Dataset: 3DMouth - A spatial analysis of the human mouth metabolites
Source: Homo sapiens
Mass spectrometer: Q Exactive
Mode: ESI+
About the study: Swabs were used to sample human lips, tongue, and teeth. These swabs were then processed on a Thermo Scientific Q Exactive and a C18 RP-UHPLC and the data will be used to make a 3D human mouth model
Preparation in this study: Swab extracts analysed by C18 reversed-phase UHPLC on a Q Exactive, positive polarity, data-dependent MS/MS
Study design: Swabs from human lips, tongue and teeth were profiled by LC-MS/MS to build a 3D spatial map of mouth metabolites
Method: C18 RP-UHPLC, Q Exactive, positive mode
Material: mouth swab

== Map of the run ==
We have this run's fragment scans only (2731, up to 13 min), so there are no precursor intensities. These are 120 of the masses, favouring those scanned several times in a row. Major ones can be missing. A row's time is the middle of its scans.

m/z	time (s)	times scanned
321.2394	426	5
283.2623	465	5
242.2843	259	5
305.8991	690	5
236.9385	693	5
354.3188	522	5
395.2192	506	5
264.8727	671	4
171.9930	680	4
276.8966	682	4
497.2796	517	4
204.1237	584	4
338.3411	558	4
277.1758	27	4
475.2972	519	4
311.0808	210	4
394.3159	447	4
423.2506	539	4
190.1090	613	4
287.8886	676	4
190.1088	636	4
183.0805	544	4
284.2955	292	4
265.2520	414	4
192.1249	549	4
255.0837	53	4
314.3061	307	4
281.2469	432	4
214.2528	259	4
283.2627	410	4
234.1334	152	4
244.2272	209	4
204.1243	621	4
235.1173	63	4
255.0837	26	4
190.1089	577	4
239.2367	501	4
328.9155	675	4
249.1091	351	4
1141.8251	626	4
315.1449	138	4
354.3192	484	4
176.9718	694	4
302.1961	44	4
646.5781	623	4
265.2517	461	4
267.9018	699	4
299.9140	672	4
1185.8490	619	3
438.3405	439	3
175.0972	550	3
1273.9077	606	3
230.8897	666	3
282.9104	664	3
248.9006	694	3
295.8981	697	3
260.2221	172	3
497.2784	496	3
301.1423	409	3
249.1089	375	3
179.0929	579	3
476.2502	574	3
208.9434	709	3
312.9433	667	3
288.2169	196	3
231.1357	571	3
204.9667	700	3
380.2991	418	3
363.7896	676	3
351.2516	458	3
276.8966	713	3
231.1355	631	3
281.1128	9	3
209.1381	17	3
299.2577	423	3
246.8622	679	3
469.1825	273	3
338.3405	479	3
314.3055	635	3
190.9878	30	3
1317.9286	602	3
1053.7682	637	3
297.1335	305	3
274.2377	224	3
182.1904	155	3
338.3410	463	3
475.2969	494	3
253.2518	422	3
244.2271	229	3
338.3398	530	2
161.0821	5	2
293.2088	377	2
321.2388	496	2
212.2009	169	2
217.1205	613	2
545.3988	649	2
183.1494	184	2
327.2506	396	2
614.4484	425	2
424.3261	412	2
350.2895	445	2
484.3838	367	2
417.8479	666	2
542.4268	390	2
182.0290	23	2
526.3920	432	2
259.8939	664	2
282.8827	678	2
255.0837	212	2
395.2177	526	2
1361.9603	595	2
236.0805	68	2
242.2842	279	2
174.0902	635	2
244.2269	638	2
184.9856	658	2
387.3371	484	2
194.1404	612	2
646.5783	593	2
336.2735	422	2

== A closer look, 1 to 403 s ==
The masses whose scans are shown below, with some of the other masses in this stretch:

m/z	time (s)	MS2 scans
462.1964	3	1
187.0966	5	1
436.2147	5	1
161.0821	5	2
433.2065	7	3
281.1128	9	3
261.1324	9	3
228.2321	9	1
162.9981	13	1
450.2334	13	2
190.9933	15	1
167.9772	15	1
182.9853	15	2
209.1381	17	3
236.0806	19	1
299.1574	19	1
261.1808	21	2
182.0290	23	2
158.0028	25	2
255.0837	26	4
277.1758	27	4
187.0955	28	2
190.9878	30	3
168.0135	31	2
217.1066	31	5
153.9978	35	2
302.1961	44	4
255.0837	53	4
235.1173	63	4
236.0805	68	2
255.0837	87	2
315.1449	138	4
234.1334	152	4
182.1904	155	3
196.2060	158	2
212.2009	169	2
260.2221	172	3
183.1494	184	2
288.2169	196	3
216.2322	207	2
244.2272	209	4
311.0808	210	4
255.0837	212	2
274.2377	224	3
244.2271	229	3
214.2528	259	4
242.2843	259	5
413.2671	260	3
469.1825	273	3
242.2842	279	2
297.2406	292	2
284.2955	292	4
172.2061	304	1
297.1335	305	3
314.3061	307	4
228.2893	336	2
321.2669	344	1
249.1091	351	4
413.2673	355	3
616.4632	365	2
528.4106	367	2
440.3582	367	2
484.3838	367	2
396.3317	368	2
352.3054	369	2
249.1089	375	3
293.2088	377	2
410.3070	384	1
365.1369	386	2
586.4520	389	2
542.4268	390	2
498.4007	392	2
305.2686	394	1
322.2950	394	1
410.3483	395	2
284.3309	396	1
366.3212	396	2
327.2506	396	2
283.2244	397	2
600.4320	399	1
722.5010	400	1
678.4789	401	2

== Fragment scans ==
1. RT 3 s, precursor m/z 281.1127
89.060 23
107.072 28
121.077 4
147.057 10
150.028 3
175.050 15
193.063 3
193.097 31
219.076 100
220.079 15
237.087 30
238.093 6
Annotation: Ranked ion formulas (unconfirmed): C13H17N2O5+ 0.61. The first would be C13H16N2O5 as [M+H]+. If C13H17N2O5+: peaks explained: 237.087 C11H13N2O4+, 219.076 C11H11N2O3+, 193.097 C10H13N2O2+, 175.050 C9H7N2O2+, 147.057 C8H7N2O+, 107.072 C4H11O3+, 89.060 C4H9O2+. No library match.

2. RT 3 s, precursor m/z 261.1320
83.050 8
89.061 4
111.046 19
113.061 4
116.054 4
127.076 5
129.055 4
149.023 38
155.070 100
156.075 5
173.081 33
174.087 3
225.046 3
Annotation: Likely magnesium adduct ion: MgC12H19N3O2+. Confidence 0.65.

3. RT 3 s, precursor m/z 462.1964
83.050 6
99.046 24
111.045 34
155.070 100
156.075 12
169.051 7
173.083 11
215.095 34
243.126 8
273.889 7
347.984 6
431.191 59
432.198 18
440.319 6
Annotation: Ranked ion formulas (unconfirmed): C20H32NO11+ 0.35; C18H33NNaO11+ 0.20. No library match.

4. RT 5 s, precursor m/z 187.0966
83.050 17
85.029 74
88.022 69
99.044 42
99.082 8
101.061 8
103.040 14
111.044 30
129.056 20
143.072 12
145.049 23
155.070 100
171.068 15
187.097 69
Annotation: Likely formula C9H14O4 ([M+H]+, ion C9H15O4+). Confidence 0.72.
Chance of each structure for C9H14O4 [M+H]+: 4-(1-methoxyethoxy)-2,5-dimethylfuran-3-one, COC(C)OC1=C(C)OC(C)C1=O 0.16; none of these 0.84
Assigned peaks: 187.097: precursor; 171.068: C8H11O4+ (CH4 lost); 155.070: C8H11O3+ (CH4O lost); 145.049: C6H9O4+ (C3H6 lost); 143.072: C7H11O3+ (C2H4O lost); 129.056: C6H9O3+ (C3H6O lost); 111.044: C6H7O2+ (C3H8O2 lost); 103.040: C4H7O3+ (C5H8O lost); 101.061: C5H9O2+ (C4H6O2 lost); 99.082: C6H11O+ (C3H4O3 lost); 99.044: C5H7O2+ (C4H8O2 lost); 85.029: C4H5O2+; 83.050: C5H7O+

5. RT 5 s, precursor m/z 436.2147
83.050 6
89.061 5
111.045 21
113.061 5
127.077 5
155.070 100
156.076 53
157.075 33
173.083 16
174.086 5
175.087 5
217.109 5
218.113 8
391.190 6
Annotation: Likely magnesium adduct ion: MgC16H34N3O9+. Confidence 0.76.

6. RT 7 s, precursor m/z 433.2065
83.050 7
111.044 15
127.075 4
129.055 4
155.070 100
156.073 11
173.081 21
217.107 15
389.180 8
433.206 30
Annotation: [M+H]+ of C20H32O10; best candidate, uncertain: 1,4,7,14,17,20-hexaoxacyclohexacosane-8,13,21,26-tetrone, O=C1CCCCC(=O)OCCOCCOC(=O)CCCCC(=O)OCCOCCO1. Confidence 0.67. Class: Carboxylic acids and derivatives.
Chance of each structure for C20H32O10 [M+H]+: 1,4,7,14,17,20-hexaoxacyclohexacosane-8,13,21,26-tetrone, O=C1CCCCC(=O)OCCOCCOC(=O)CCCCC(=O)OCCOCCO1 0.67; none of these 0.33
Assigned peaks: 433.206: precursor; 389.180: C18H29O9+ (C2H4O lost); 217.107: C10H17O5+; 173.081: C8H13O4+; 155.070: C8H11O3+; 127.075: C7H11O2+; 111.044: C6H7O2+; 83.050: C5H7O+

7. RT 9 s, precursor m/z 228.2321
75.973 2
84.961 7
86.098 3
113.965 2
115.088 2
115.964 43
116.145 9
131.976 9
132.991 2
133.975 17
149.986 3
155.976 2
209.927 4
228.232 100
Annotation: Tentative composition C14H30NO+.

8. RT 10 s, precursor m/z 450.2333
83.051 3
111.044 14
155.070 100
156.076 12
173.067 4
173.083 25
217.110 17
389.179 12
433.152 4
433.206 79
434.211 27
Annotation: [M+NH4]+ of C20H32O10, probably 1,4,7,14,17,20-hexaoxacyclohexacosane-8,13,21,26-tetrone, O=C1CCCCC(=O)OCCOCCOC(=O)CCCCC(=O)OCCOCCO1. Confidence 0.73. Class: Carboxylic acids and derivatives.
Chance of each structure for C20H32O10 [M+NH4]+: 1,4,7,14,17,20-hexaoxacyclohexacosane-8,13,21,26-tetrone, O=C1CCCCC(=O)OCCOCCOC(=O)CCCCC(=O)OCCOCCO1 0.73; none of these 0.27
Assigned peaks: 433.206: C20H33O10+ (NH3 lost); 389.179: C18H29O9+ (C2H7NO lost); 173.083: C8H13O4+; 155.070: C8H11O3+; 111.044: C6H7O2+

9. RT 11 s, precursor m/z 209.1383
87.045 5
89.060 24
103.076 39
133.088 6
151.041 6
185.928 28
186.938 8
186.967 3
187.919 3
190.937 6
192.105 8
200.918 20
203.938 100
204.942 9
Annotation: Ion formula C9H21O5+; adduct and structure open. Much of the strong signal is not assigned to this ion.

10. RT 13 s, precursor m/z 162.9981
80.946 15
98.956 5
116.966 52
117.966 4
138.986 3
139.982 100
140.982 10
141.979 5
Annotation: Likely inorganic or metal-containing ion. Confidence 0.80.

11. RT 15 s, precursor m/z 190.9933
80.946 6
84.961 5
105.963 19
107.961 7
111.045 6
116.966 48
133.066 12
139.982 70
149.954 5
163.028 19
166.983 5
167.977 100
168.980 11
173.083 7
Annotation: Likely inorganic or metal-containing ion. Confidence 0.80.

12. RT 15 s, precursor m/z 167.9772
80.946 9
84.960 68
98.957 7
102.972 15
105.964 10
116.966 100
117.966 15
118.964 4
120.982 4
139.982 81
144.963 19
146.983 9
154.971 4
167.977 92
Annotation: Likely inorganic or metal-containing ion. Confidence 0.80.

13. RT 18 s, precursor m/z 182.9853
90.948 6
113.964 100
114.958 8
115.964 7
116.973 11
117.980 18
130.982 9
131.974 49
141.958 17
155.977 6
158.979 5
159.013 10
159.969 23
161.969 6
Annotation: Likely inorganic or metal-containing ion. Confidence 0.80.

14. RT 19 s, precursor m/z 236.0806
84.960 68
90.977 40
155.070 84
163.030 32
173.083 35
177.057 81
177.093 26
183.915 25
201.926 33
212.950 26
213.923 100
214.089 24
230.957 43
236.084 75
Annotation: No confident formula. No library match.

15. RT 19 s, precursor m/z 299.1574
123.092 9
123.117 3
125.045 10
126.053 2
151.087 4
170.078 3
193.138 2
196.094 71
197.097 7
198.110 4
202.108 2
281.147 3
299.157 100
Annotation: Likely formula C12H24N2O5 ([M+Na]+, ion C12H24N2NaO5+). Confidence 0.86. Class: Oxazinanes. This ion alone may not settle the call.
Assigned peaks: 299.157: precursor; 281.147: C12H22N2NaO4+ (H2O lost); 198.110: C8H17NNaO3+; 196.094: C8H15NNaO3+; 151.087: C8H11N2O+; 125.045: C3H9O5+; 123.092: C7H11N2+

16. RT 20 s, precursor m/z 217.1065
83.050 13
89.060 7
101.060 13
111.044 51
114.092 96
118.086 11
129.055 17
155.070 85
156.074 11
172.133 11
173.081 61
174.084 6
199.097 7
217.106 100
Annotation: Tentative composition C10H17O5+. Confidence 0.78. Class: Carboxylic acids and derivatives.
Assigned peaks: 217.106: precursor; 199.097: C10H15O4+ (H2O lost); 173.081: C8H13O4+ (C2H4O lost); 155.070: C8H11O3+ (C2H6O2 lost); 129.055: C6H9O3+ (C4H8O2 lost); 111.044: C6H7O2+; 101.060: C5H9O2+; 89.060: C4H9O2+; 83.050: C5H7O+

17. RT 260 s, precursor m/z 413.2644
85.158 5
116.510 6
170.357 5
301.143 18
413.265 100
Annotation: [M+Na]+ of C24H38O4; a weak lead is Diisooctyl phthalate, CC(C)CCCCCOC(=O)c1ccccc1C(=O)OCCCCCC(C)C or something close to it. Confidence 0.62. Class: Benzene and substituted derivatives. A better scan would help confirm this.
Assigned peaks: 413.265: precursor; 301.143: C16H22NaO4+

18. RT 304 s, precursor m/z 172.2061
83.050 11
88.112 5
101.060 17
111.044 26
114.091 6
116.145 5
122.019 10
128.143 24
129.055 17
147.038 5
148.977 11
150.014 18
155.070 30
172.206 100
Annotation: Tentative composition C11H26N+. This spectrum alone may not be enough to confirm it. Much of the strong signal is not assigned to this ion.

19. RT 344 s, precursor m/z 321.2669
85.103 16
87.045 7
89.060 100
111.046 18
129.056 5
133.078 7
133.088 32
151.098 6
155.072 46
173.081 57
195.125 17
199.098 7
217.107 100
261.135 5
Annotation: Ion formula C17H37O5+; adduct and structure open.

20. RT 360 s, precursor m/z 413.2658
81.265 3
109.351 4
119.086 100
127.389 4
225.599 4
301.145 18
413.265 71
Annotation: Likely formula C24H38O4 ([M+Na]+, ion C24H38NaO4+). Confidence 0.89. Class: Benzene and substituted derivatives.
Assigned peaks: 413.265: precursor; 301.145: C16H22NaO4+; 119.086: C9H11+

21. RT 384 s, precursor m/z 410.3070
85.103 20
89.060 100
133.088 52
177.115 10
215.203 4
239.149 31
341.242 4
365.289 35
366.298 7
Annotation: Likely formula C20H40O7 ([M+NH4]+, ion C20H44NO7+). Confidence 0.90. Class: Carboxylic acids and derivatives.
Chance of each structure for C20H40O7 [M+NH4]+: CCCCCCCCCOCCOCCOCCOCCOCCOC=O (in silico) 0.14; none of these 0.86
Assigned peaks: 365.289: C19H41O6+ (CH3NO lost); 239.149: C10H23O6+; 215.203: C13H27O2+; 177.115: C8H17O4+; 133.088: C6H13O3+; 89.060: C4H9O2+; 85.103: C6H13+

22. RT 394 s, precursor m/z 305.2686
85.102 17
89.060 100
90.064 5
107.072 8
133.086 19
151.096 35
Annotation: [M+H]+ of C17H36O4; a weak lead is 2-[2-(2-undecoxyethoxy)ethoxy]ethanol, CCCCCCCCCCCOCCOCCOCCO or something close to it. Confidence 0.63. Class: Organooxygen compounds.
Assigned peaks: 151.096: C6H15O4+; 107.072: C4H11O3+; 85.102: C6H13+

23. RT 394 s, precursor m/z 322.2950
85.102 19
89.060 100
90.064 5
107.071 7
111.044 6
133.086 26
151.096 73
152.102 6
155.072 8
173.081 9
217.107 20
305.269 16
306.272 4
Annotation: Elutes with scan 22, and together they fit one molecule, C17H36O4, as [M+H]+ there and [M+NH4]+ here. [M+NH4]+ of C17H36O4; a weak lead is 2-[2-(2-undecoxyethoxy)ethoxy]ethanol, CCCCCCCCCCCOCCOCCOCCO or something close to it. Confidence 0.68. Class: Organooxygen compounds.
Assigned peaks: 305.269: C17H37O4+ (NH3 lost); 151.096: C6H15O4+; 107.071: C4H11O3+; 85.102: C6H13+

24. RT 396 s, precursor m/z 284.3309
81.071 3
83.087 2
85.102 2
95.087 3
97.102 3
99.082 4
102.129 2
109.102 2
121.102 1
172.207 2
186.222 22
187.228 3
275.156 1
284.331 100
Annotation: Tentative composition C19H42N+. Confidence 0.77.
Assigned peaks: 284.331: precursor; 186.222: C12H28N+ (C7H14 lost); 172.207: C11H26N+; 102.129: C6H16N+; 97.102: C7H13+; 85.102: C6H13+; 83.087: C6H11+

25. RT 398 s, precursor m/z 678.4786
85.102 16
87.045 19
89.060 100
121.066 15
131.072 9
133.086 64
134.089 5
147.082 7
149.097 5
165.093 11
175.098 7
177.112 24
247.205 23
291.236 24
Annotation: [M+NH4]+ of C35H64O11; a weak lead is CCCCCCCCCc1ccc(OCCOCCOCCOCCOCCOCCOCCOCCOCCOCCO)cc1 or something close to it. Confidence 0.52. Class: Phenol ethers.
Chance of each structure for C35H64O11 [M+NH4]+: CCCCCCCCCc1ccc(OCCOCCOCCOCCOCCOCCOCCOCCOCCOCCO)cc1 0.18; CCCCCCC(C)(C)c1ccc(OCCOCCOCCOCCOCCOCCOCCOCCOCCOCCO)cc1 0.14; CC(C)CC(C)CC(C)c1ccc(OCCOCCOCCOCCOCCOCCOCCOCCOCCOCCO)cc1 0.06; none of these 0.62
Assigned peaks: 247.205: C17H27O+; 177.112: C8H17O4+; 175.098: C8H15O4+; 165.093: C10H13O2+; 149.097: C10H13O+; 147.082: C10H11O+; 133.086: C6H13O3+; 131.072: C6H11O3+; 121.066: C8H9O+; 89.060: C4H9O2+; 87.045: C4H7O2+; 85.102: C6H13+

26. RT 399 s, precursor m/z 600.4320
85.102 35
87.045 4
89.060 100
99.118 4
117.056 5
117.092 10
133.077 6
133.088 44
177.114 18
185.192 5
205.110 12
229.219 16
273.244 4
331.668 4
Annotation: Likely formula C29H58O11 ([M+NH4]+, ion C29H62NO11+). A better scan would help confirm this. Confidence 0.80.
Chance of each structure for C29H58O11 [M+NH4]+: CCCCCCCCCCCOCCOCCOCCOCCOCCOCCOCCOCCOCC(=O)O (in silico) 0.12; CCCCCCCCCCC(=O)OCCOCCOCCOCCOCCOCCOCCOCCOCCO (in silico) 0.03; none of these 0.85
Assigned peaks: 229.219: C14H29O2+; 205.110: C9H17O5+; 185.192: C12H25O+; 177.114: C8H17O4+; 133.088: C6H13O3+; 117.092: C6H13O2+; 117.056: C5H9O3+; 89.060: C4H9O2+; 87.045: C4H7O2+; 85.102: C6H13+

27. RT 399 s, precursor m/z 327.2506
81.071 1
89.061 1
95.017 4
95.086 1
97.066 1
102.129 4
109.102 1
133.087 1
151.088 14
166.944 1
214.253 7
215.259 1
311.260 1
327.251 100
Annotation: Comes out with scan 22, and together they fit one molecule, C17H36O4, as [M+H]+ there and [M+Na]+ here. The ion is then C17H36NaO4+.

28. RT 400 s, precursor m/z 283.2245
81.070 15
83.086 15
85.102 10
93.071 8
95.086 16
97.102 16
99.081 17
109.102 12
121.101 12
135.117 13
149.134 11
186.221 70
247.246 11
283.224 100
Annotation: Tentative composition C15H32NaO3+. Confidence 0.89. Class: Organooxygen compounds. This ion alone may not settle the call.
Assigned peaks: 283.224: precursor; 149.134: C11H17+; 135.117: C10H15+; 121.101: C9H13+; 109.102: C8H13+; 99.081: C6H11O+; 97.102: C7H13+; 95.086: C7H11+; 93.071: C7H9+; 85.102: C6H13+; 83.086: C6H11+; 81.070: C6H9+

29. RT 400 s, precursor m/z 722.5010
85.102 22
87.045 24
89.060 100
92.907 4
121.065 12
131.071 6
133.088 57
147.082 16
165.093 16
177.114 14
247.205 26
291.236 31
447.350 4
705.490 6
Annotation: [M+NH4]+ of C37H68O12; a weak lead is CCCCCCCCCc1ccc(OCCOCCOCCOCCOCCOCCOCCOCCOCCOCCOCCO)cc1 or something close to it. Confidence 0.52. Class: Phenol ethers.
Chance of each structure for C37H68O12 [M+NH4]+: CCCCCCCCCc1ccc(OCCOCCOCCOCCOCCOCCOCCOCCOCCOCCOCCO)cc1 0.37; CCCCCCC(C)(C)c1ccc(OCCOCCOCCOCCOCCOCCOCCOCCOCCOCCOCCO)cc1 0.11; CCC(C)CCC(CC)c1ccc(OCCOCCOCCOCCOCCOCCOCCOCCOCCOCCOCCO)cc1 0.06; none of these 0.46
Assigned peaks: 247.205: C17H27O+; 177.114: C8H17O4+; 165.093: C10H13O2+; 147.082: C10H11O+; 133.088: C6H13O3+; 131.071: C6H11O3+; 121.065: C8H9O+; 89.060: C4H9O2+; 87.045: C4H7O2+; 85.102: C6H13+

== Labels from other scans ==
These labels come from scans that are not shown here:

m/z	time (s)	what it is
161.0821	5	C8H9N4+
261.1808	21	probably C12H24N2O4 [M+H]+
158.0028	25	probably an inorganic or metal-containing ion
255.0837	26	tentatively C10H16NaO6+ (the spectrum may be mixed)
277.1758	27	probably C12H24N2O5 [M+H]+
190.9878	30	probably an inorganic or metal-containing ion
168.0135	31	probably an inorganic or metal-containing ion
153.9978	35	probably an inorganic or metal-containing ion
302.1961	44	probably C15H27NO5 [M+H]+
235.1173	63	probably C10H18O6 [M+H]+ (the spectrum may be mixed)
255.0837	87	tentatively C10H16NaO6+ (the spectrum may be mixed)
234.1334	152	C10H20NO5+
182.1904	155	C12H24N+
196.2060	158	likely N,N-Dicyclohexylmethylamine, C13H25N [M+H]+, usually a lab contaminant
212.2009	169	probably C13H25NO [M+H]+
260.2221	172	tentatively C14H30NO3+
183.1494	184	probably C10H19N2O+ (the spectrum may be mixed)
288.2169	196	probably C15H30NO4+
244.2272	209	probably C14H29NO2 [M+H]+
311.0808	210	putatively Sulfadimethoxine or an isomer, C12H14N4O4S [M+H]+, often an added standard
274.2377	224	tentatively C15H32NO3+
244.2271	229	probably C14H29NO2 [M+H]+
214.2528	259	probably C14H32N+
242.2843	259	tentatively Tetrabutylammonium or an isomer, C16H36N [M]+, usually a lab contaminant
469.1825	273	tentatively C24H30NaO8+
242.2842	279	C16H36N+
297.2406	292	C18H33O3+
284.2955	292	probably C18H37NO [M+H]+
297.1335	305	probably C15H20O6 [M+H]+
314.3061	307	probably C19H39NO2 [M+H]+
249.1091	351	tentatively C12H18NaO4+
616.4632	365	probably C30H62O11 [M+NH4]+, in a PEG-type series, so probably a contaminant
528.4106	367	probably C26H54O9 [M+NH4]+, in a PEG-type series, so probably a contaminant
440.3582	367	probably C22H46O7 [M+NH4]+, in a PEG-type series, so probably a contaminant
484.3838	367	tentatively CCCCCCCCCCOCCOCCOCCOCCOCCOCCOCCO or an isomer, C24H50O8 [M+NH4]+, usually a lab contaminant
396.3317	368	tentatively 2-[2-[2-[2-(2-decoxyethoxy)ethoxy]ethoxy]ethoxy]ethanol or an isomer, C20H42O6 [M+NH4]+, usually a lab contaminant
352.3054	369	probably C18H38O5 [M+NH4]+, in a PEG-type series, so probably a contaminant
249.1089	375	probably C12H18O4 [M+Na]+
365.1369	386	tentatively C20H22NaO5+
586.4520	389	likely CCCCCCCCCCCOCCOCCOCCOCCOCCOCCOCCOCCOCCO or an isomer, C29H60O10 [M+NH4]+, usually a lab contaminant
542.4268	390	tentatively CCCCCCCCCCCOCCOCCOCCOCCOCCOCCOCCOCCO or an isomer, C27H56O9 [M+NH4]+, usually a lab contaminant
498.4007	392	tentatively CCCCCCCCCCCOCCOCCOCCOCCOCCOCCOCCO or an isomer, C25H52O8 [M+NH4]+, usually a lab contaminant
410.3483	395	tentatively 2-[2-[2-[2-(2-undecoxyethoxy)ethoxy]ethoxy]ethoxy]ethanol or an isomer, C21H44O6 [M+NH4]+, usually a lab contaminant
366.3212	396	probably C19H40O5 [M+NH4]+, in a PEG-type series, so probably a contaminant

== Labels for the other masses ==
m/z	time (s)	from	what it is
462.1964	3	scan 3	unassigned
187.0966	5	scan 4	probably C9H14O4 [M+H]+
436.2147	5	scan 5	probably a magnesium adduct ion
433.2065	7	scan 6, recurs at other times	tentatively 1,4,7,14,17,20-hexaoxacyclohexacosane-8,13,21,26-tetrone, C20H32O10 [M+H]+, usually a lab contaminant (perhaps background, or a peak's tail)
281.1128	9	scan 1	unassigned
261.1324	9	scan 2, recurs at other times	probably a magnesium adduct ion (perhaps background, or a peak's tail)
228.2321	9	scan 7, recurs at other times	tentatively C14H30NO+ (perhaps background, or a peak's tail)
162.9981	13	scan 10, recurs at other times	probably an inorganic or metal-containing ion (perhaps background, or a peak's tail)
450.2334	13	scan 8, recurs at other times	likely 1,4,7,14,17,20-hexaoxacyclohexacosane-8,13,21,26-tetrone, C20H32O10 [M+NH4]+, usually a lab contaminant (perhaps background, or a peak's tail)
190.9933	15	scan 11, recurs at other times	probably an inorganic or metal-containing ion (perhaps background, or a peak's tail)
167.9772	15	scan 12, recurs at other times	probably an inorganic or metal-containing ion (perhaps background, or a peak's tail)
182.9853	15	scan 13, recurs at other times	probably an inorganic or metal-containing ion (perhaps background, or a peak's tail)
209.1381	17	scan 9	probably C9H21O5+ (the spectrum may be mixed)
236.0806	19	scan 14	unassigned
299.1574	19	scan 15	probably C12H24N2O5 [M+Na]+
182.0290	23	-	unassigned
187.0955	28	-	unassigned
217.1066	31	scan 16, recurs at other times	tentatively C10H17O5+ (perhaps background, or a peak's tail)
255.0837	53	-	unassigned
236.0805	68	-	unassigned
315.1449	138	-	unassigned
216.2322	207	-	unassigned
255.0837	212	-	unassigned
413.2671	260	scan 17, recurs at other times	tentatively Diisooctyl phthalate or an isomer, C24H38O4 [M+Na]+, usually a lab contaminant (perhaps background, or a peak's tail)
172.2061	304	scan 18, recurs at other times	tentatively C11H26N+ (the spectrum may be mixed) (perhaps background, or a peak's tail)
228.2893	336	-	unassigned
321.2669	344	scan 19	probably C17H37O5+
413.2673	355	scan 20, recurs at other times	probably C24H38O4 [M+Na]+ (perhaps background, or a peak's tail)
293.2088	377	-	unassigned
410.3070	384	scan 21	probably C20H40O7 [M+NH4]+
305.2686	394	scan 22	tentatively 2-[2-(2-undecoxyethoxy)ethoxy]ethanol or an isomer, C17H36O4 [M+H]+, usually a lab contaminant
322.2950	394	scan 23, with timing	probably [M+NH4]+ of the molecule that gives 305.2686 (tentatively 2-[2-(2-undecoxyethoxy)ethoxy]ethanol or an isomer), usually a lab contaminant
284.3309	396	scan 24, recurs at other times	tentatively C19H42N+ (perhaps background, or a peak's tail)
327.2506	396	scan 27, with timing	probably [M+Na]+ of the molecule that gives 305.2686 (tentatively 2-[2-(2-undecoxyethoxy)ethoxy]ethanol or an isomer), usually a lab contaminant
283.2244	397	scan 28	tentatively C15H32NaO3+
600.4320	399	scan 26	probably C29H58O11 [M+NH4]+, in a PEG-type series, so probably a contaminant
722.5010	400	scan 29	tentatively CCCCCCCCCc1ccc(OCCOCCOCCOCCOCCOCCOCCOCCOCCOCCOCCO)cc1 or an isomer, C37H68O12 [M+NH4]+, usually a lab contaminant
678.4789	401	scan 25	tentatively CCCCCCCCCc1ccc(OCCOCCOCCOCCOCCOCCOCCOCCOCCOCCO)cc1 or an isomer, C35H64O11 [M+NH4]+, usually a lab contaminant

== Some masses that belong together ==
- At 394 s, 3 masses probably come from one molecule, tentatively 2-[2-(2-undecoxyethoxy)ethoxy]ethanol or an isomer (C17H36O4), usually a lab contaminant: 305.2686 [M+H]+, 327.2506 [M+Na]+ and 322.2950 [M+NH4]+.